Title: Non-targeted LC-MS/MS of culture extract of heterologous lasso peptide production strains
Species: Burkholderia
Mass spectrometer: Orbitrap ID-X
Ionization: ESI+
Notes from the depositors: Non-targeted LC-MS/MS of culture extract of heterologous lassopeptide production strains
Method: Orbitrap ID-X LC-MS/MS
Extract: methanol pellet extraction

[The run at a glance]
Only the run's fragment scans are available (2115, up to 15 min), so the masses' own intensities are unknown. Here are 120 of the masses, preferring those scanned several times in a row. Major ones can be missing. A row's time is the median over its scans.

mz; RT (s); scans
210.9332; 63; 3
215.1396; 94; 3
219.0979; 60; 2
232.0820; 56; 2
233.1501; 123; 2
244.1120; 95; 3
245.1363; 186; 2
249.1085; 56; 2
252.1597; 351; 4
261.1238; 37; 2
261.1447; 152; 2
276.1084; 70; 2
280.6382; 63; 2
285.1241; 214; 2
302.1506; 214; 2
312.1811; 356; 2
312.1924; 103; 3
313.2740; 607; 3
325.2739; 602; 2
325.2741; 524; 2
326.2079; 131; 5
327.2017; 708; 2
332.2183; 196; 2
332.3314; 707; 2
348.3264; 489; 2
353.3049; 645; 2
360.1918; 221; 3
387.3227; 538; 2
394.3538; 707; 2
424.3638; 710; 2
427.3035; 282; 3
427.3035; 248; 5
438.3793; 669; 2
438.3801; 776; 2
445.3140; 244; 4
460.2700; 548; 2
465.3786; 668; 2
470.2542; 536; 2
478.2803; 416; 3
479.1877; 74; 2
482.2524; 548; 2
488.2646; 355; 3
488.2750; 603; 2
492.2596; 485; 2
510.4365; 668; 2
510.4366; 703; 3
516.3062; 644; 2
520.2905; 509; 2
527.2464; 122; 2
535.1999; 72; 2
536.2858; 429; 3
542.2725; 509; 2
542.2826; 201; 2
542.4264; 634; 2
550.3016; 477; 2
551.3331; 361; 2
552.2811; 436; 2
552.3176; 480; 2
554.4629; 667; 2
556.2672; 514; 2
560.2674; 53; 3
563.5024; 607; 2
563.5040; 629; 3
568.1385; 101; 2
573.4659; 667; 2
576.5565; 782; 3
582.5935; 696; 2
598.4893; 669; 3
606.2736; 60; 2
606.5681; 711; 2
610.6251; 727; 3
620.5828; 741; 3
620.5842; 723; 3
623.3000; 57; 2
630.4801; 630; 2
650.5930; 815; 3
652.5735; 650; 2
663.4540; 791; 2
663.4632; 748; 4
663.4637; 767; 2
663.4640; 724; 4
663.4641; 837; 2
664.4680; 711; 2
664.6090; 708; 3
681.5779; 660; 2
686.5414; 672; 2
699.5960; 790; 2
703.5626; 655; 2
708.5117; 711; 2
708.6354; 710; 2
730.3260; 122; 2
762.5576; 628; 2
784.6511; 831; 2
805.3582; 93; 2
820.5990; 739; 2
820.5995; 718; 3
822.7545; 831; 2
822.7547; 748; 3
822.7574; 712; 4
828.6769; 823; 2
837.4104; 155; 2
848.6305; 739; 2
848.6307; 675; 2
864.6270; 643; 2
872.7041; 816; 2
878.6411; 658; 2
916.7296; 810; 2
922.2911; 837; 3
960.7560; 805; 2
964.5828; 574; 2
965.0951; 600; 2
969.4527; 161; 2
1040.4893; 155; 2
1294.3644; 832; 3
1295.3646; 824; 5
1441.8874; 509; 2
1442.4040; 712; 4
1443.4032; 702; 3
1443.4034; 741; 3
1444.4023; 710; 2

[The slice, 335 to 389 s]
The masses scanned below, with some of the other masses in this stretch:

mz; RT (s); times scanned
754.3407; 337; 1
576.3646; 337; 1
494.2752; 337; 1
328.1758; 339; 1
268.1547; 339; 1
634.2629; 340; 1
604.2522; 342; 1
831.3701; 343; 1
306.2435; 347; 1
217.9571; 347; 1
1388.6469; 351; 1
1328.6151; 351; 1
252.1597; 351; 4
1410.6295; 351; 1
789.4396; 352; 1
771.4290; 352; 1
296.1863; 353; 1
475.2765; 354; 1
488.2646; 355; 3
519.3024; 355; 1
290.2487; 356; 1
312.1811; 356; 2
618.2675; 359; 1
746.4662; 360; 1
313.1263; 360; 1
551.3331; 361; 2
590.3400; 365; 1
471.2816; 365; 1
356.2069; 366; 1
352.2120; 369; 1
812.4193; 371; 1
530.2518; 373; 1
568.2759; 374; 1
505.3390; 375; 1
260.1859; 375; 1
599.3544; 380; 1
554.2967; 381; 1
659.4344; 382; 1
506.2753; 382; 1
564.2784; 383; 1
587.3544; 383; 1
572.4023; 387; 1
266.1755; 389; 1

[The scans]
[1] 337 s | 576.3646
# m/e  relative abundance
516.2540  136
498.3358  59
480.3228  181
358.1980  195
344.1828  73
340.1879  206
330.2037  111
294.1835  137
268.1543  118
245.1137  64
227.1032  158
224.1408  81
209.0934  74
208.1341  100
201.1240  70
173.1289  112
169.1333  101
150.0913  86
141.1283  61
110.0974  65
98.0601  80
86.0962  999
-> Low-mass fragments fit 173.1289 C8H17N2O2+, 169.1333 C9H17N2O+, 150.0913 C9H12NO+, 98.0601 C5H8NO+, 86.0962 C5H12N+. Commonly read as 86.0962 (leucine or isoleucine immonium), though other structures fit. Candidate ion formulas, none certain: C31H50N3O7+, score 0.24. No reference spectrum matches.

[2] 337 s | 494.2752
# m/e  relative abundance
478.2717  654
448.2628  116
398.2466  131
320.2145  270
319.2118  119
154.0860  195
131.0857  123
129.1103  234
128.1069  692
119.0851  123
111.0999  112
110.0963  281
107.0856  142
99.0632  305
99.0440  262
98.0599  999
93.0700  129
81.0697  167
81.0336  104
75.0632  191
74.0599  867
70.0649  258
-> Ion formula probably C26H40NO8+.
Fragment ions: m/z 70.0649 C4H8N+; m/z 74.0599 C3H8NO+; m/z 81.0336 C5H5O+; m/z 81.0697 C6H9+; m/z 93.0700 C7H9+; m/z 98.0599 C5H8NO+; m/z 99.0440 C5H7O2+; m/z 107.0856 C8H11+; m/z 110.0963 C7H12N+; m/z 119.0851 C9H11+; m/z 128.1069 C7H14NO+; m/z 131.0857 C10H11+; m/z 154.0860 C8H12NO2+; m/z 319.2118 C16H31O6+; m/z 320.2145 C23H28O+•

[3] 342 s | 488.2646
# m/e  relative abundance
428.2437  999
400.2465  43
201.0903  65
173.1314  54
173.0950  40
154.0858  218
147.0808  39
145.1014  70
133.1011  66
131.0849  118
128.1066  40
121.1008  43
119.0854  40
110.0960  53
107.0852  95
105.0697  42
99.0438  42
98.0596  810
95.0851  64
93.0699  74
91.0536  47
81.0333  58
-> Likely formula C27H37NO7 ([M+H]+, ion C27H38NO7+).
Fragment ions: m/z 81.0333 C5H5O+; m/z 91.0536 C7H7+; m/z 93.0699 C7H9+; m/z 95.0851 C7H11+; m/z 98.0596 C5H8NO+; m/z 99.0438 C5H7O2+; m/z 105.0697 C8H9+; m/z 107.0852 C8H11+; m/z 110.0960 C7H12N+; m/z 119.0854 C9H11+; m/z 121.1008 C9H13+; m/z 128.1066 C7H14NO+; m/z 131.0849 C10H11+; m/z 133.1011 C10H13+; m/z 145.1014 C11H13+; m/z 154.0858 C8H12NO2+; m/z 173.0950 C12H13O+; m/z 173.1314 C13H17+; m/z 201.0903 C13H13O2+; m/z 400.2465 C24H34NO4+; m/z 428.2437 C25H34NO5+

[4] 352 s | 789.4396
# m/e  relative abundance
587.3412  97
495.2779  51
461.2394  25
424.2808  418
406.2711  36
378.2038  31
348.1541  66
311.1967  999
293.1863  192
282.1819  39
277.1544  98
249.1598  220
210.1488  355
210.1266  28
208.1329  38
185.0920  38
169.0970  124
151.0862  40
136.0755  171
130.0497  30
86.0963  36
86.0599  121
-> Low-mass fragments fit 169.0970 C8H13N2O2+, 136.0755 C8H10NO+, 86.0599 C4H8NO+. Commonly read as 136.0755 (tyrosine immonium), though other structures fit. No formula scored well. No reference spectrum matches.

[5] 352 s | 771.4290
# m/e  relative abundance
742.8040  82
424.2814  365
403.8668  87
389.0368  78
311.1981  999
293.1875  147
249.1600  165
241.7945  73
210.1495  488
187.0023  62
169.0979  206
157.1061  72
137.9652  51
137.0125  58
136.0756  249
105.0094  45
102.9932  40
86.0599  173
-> Low-mass fragments fit 136.0756 C8H10NO+, 86.0599 C4H8NO+. Commonly read as 136.0756 (tyrosine immonium), though other structures fit. No formula scored well. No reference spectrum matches.

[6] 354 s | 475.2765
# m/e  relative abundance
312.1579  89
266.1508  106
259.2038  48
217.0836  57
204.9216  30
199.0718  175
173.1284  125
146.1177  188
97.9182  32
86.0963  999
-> Low-mass fragments fit 173.1284 C8H17N2O2+, 146.1177 C7H16NO2+, 86.0963 C5H12N+. Commonly read as 86.0963 (leucine or isoleucine immonium), though other structures fit. Candidate ion formulas, none certain: C21H39N4O8+, score 0.08. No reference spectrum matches.

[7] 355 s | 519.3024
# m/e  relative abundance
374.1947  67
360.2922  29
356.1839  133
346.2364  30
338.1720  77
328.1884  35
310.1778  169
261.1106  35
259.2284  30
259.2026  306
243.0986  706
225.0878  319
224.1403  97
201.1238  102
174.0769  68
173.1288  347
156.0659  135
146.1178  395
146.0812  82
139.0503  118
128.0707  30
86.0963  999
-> Low-mass fragments fit 173.1288 C8H17N2O2+, 156.0659 C7H10NO3+, 146.1178 C7H16NO2+, 146.0812 C6H12NO3+, 139.0503 C6H7N2O2+, 86.0963 C5H12N+. Commonly read as 86.0963 (leucine or isoleucine immonium), though other structures fit. No formula scored well. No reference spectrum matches.

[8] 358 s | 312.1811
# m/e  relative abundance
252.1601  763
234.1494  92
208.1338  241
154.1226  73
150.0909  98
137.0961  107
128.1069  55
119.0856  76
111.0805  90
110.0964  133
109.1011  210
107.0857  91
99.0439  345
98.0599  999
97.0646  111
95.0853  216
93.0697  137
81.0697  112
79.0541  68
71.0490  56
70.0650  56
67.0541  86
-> Likely formula C16H25NO5 ([M+H]+, ion C16H26NO5+).
Fragment ions: m/z 67.0541 C5H7+; m/z 70.0650 C4H8N+; m/z 71.0490 C4H7O+; m/z 79.0541 C6H7+; m/z 81.0697 C6H9+; m/z 93.0697 C7H9+; m/z 95.0853 C7H11+; m/z 97.0646 C6H9O+; m/z 98.0599 C5H8NO+; m/z 99.0439 C5H7O2+; m/z 107.0857 C8H11+; m/z 109.1011 C8H13+; m/z 110.0964 C7H12N+; m/z 111.0805 C7H11O+; m/z 119.0856 C9H11+; m/z 128.1069 C7H14NO+; m/z 137.0961 C9H13O+; m/z 150.0909 C9H12NO+; m/z 154.1226 C9H16NO+; m/z 208.1338 C12H18NO2+; m/z 234.1494 C14H20NO2+; m/z 252.1601 C14H22NO3+
Ranked candidates for C16H25NO5 [M+H]+: CC(=O)OC(C)C=CC(=O)NC1CC(C)C(CC=O)OC1C (in silico): 14%; other: 86%

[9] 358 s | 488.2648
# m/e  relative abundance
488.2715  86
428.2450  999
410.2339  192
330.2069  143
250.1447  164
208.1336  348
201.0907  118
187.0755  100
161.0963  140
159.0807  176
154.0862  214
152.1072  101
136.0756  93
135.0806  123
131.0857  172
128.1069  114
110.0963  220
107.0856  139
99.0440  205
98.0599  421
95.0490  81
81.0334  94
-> The ion is C27H38NO7+.
Fragment ions: m/z 81.0334 C5H5O+; m/z 95.0490 C6H7O+; m/z 98.0599 C5H8NO+; m/z 99.0440 C5H7O2+; m/z 107.0856 C8H11+; m/z 110.0963 C7H12N+; m/z 128.1069 C7H14NO+; m/z 131.0857 C10H11+; m/z 135.0806 C9H11O+; m/z 136.0756 C8H10NO+; m/z 152.1072 C9H14NO+; m/z 154.0862 C8H12NO2+; m/z 159.0807 C11H11O+; m/z 161.0963 C11H13O+; m/z 187.0755 C12H11O2+; m/z 201.0907 C13H13O2+; m/z 208.1336 C12H18NO2+; m/z 330.2069 C20H28NO3+; m/z 410.2339 C25H32NO4+

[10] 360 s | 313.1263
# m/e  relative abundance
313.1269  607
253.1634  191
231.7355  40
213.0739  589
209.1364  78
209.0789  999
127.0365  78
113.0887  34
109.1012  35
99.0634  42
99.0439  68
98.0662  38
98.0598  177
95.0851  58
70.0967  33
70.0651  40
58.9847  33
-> Tentatively COC(=O)CC(C)OC(=O)CC(C)OC(=O)CC(C)O (C13H22O7, [M+Na]+).
Fragment ions: m/z 95.0851 C7H11+; m/z 99.0439 C5H7O2+; m/z 127.0365 C4H8NaO3+; m/z 209.0789 C9H14NaO4+; m/z 213.0739 C8H14NaO5+; m/z 313.1269 precursor
Ranked candidates for C13H22O7 [M+Na]+: COC(=O)CC(C)OC(=O)CC(C)OC(=O)CC(C)O: 58%; other: 42%

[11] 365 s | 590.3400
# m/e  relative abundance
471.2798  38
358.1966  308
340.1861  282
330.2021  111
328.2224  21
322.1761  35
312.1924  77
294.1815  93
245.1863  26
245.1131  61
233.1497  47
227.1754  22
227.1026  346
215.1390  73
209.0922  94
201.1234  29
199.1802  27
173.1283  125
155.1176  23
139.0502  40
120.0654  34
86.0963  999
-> Low-mass fragments fit 173.1283 C8H17N2O2+, 86.0963 C5H12N+. Commonly read as 86.0963 (leucine or isoleucine immonium), though other structures fit. Candidate ion formulas, none certain: C26H48N5O10+, score 0.44. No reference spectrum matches.

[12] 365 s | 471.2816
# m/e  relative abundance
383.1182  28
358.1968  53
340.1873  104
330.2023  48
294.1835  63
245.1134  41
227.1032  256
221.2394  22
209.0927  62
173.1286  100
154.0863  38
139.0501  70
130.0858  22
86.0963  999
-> Ion formula probably C22H39N4O7+.
Fragment ions: m/z 86.0963 C5H12N+; m/z 139.0501 C6H7N2O2+; m/z 173.1286 C8H17N2O2+; m/z 209.0927 C10H13N2O3+; m/z 227.1032 C10H15N2O4+; m/z 245.1134 C10H17N2O5+; m/z 330.2023 C15H28N3O5+; m/z 340.1873 C16H26N3O5+; m/z 358.1968 C16H28N3O6+

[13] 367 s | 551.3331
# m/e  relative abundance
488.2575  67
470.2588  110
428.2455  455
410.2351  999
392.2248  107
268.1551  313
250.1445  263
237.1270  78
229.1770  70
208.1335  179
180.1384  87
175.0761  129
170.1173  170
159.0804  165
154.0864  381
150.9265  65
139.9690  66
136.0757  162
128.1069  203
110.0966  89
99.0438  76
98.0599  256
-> Likely formula C29H43NO8 ([M+NH4]+, ion C29H47N2O8+).
Fragment ions: m/z 98.0599 C5H8NO+; m/z 99.0438 C5H7O2+; m/z 110.0966 C7H12N+; m/z 128.1069 C7H14NO+; m/z 136.0757 C8H10NO+; m/z 154.0864 C8H12NO2+; m/z 159.0804 C11H11O+; m/z 170.1173 C9H16NO2+; m/z 175.0761 C11H11O2+; m/z 180.1384 C11H18NO+; m/z 208.1335 C12H18NO2+; m/z 237.1270 C17H17O+; m/z 250.1445 C14H20NO3+; m/z 268.1551 C14H22NO4+
Ranked candidates for C29H43NO8 [M+NH4]+: CC(=O)OC(C)C=CC(=O)NC1CC(C)C(CC=C(C)C=CC2OC(CC(=O)O)CC3(CC3)C2O)OC1C: 10%; CC(=O)CC1CC2(CO2)C(O)C(C=CC(C)=CCC2OC(C)C(NC(=O)C=CC(C)OC(C)=O)CC2C)O1: 3%; CC(=O)OC(C)C=CC(=O)NC1CC(C)C(CC=C(C)C=CC2CC3(CC(CC(=O)O)O2)OC3C)OC1C: 3%; other: 84%

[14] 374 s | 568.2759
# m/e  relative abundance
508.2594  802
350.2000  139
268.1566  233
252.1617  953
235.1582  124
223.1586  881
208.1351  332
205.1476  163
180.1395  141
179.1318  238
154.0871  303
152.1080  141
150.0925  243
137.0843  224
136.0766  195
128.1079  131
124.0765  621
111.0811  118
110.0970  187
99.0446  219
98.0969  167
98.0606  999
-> Ion formula probably C28H42NO11+. Another ion of the same compound would help confirm this.

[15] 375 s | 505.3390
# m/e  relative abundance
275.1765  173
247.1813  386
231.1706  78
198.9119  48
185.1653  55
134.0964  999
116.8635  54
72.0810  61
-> [M+H]+ of C27H44N4O5; a weak lead is CC(C)CC(N)C(=O)NC(CC(C)C)C(=O)NC(CC(C)C)C(=O)NC(Cc1ccccc1)C(=O)O or something close to it. Class: Polypeptides. This scan alone may not settle the call.
Fragment ions: m/z 72.0810 C4H10N+; m/z 134.0964 C9H12N+; m/z 185.1653 C10H21N2O+; m/z 231.1706 C11H23N2O3+; m/z 247.1813 C15H23N2O+
Ranked candidates for C27H44N4O5 [M+H]+: CC(C)CC(N)C(=O)NC(CC(C)C)C(=O)NC(CC(C)C)C(=O)NC(Cc1ccccc1)C(=O)O: 13%; CCC(C)C(N)C(=O)NC(C(=O)NC(C(=O)NC(Cc1ccccc1)C(=O)O)C(C)CC)C(C)CC: 5%; other: 82%

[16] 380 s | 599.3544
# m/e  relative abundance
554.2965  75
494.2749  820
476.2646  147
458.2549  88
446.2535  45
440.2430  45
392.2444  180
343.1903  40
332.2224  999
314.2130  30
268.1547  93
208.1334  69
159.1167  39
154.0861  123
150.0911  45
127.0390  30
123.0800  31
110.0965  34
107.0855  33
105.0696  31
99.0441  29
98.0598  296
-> Low-mass fragments fit 154.0861 C8H12NO2+, 98.0598 C5H8NO+. No formula scored well. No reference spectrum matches.

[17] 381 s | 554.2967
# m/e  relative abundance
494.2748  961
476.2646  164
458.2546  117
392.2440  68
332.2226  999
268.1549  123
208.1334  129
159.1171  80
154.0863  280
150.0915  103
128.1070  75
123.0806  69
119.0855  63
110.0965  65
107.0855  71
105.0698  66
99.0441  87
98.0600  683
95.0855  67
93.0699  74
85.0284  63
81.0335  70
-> Likely formula C28H43NO10 ([M+H]+, ion C28H44NO10+).
Fragment ions: m/z 81.0335 C5H5O+; m/z 85.0284 C4H5O2+; m/z 93.0699 C7H9+; m/z 95.0855 C7H11+; m/z 98.0600 C5H8NO+; m/z 99.0441 C5H7O2+; m/z 105.0698 C8H9+; m/z 107.0855 C8H11+; m/z 110.0965 C7H12N+; m/z 119.0855 C9H11+; m/z 123.0806 C8H11O+; m/z 128.1070 C7H14NO+; m/z 150.0915 C9H12NO+; m/z 154.0863 C8H12NO2+; m/z 159.1171 C12H15+; m/z 208.1334 C12H18NO2+; m/z 268.1549 C14H22NO4+; m/z 332.2226 C20H30NO3+; m/z 392.2440 C22H34NO5+; m/z 458.2546 C26H36NO6+; m/z 476.2646 C26H38NO7+; m/z 494.2748 C26H40NO8+

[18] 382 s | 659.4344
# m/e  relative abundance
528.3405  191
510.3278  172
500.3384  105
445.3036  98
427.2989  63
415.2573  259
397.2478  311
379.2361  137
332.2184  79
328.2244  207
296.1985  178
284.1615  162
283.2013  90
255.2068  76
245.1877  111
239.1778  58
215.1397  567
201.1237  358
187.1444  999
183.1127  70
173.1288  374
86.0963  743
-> Low-mass fragments fit 173.1288 C8H17N2O2+, 86.0963 C5H12N+. Commonly read as 86.0963 (leucine or isoleucine immonium), though other structures fit. Candidate ion formulas, none certain: C31H59N6O9+, score 0.14. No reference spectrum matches.

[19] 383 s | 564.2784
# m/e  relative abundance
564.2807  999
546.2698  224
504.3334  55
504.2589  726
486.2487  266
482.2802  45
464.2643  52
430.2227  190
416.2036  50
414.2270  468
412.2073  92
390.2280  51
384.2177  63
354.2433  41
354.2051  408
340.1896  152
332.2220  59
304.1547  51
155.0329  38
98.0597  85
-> [M+Na]+ of C27H43NO10; a weak lead is CC(=O)OC(C)C=CC(=O)NC1CC(C)C(CC=C(C)C=CC2OC(C)(O)C(O)C(O)(CO)C2O)OC1C or something close to it.
Fragment ions: m/z 98.0597 C5H8NO+; m/z 155.0329 C7H7O4+; m/z 304.1547 C17H22NO4+; m/z 332.2220 C20H30NO3+; m/z 354.2051 C20H29NNaO3+; m/z 354.2433 C23H32NO2+; m/z 390.2280 C22H32NO5+; m/z 414.2270 C24H32NO5+; m/z 416.2036 C21H31NNaO6+; m/z 430.2227 C24H32NO6+; m/z 464.2643 C25H38NO7+; m/z 486.2487 C27H36NO7+; m/z 504.2589 C27H38NO8+; m/z 564.2807 precursor
Ranked candidates for C27H43NO10 [M+Na]+: CC(=O)OC(C)C=CC(=O)NC1CC(C)C(CC=C(C)C=CC2OC(C)(O)C(O)C(O)(CO)C2O)OC1C: 37%; other: 63%

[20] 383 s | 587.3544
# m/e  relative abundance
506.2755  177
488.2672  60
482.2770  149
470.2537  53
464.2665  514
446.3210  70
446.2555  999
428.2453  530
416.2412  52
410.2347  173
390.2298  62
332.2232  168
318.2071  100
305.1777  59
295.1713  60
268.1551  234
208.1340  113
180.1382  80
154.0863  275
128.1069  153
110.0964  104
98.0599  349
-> Low-mass fragments fit 154.0863 C8H12NO2+, 128.1069 C7H14NO+, 110.0964 C7H12N+, 98.0599 C5H8NO+. No formula scored well. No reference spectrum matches.

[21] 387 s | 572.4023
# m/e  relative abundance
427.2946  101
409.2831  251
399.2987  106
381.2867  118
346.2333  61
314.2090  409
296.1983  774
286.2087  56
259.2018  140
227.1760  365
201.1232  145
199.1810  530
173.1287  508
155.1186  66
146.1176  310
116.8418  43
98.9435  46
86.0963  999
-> Low-mass fragments fit 173.1287 C8H17N2O2+, 146.1176 C7H16NO2+, 86.0963 C5H12N+. Commonly read as 86.0963 (leucine or isoleucine immonium), though other structures fit. Candidate ion formulas, none certain: C28H54N5O7+, score 0.12. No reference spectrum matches.

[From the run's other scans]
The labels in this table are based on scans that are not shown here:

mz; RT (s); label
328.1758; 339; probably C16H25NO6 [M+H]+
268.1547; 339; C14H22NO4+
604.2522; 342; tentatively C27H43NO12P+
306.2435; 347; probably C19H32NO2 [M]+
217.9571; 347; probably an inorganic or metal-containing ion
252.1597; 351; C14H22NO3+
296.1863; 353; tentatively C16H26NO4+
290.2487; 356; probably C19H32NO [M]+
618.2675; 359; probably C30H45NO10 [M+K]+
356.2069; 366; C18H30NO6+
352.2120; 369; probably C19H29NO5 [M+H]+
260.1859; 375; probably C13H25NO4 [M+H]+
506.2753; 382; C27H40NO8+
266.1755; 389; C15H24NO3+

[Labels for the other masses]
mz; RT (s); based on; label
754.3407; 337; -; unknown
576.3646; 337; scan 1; unknown
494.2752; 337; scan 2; tentatively C26H40NO8+
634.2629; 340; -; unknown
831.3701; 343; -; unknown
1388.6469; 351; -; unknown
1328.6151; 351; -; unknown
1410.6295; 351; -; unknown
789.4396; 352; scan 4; unknown
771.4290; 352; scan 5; unknown
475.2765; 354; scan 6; unknown
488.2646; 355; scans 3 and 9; probably C27H37NO7 [M+H]+
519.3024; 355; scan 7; unknown
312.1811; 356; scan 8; probably C16H25NO5 [M+H]+
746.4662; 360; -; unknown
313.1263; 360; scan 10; tentatively COC(=O)CC(C)OC(=O)CC(C)OC(=O)CC(C)O, C13H22O7 [M+Na]+
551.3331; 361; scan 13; probably C29H43NO8 [M+NH4]+
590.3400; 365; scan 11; unknown
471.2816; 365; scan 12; tentatively C22H39N4O7+
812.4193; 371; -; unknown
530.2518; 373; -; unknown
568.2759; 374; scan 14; tentatively C28H42NO11+
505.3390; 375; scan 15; tentatively CC(C)CC(N)C(=O)NC(CC(C)C)C(=O)NC(CC(C)C)C(=O)NC(Cc1ccccc1)C(=O)O or an isomer, C27H44N4O5 [M+H]+
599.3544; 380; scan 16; unknown
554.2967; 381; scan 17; probably C28H43NO10 [M+H]+
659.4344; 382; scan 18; unknown
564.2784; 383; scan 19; tentatively CC(=O)OC(C)C=CC(=O)NC1CC(C)C(CC=C(C)C=CC2OC(C)(O)C(O)C(O)(CO)C2O)OC1C or an isomer, C27H43NO10 [M+Na]+
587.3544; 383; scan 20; unknown
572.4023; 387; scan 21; unknown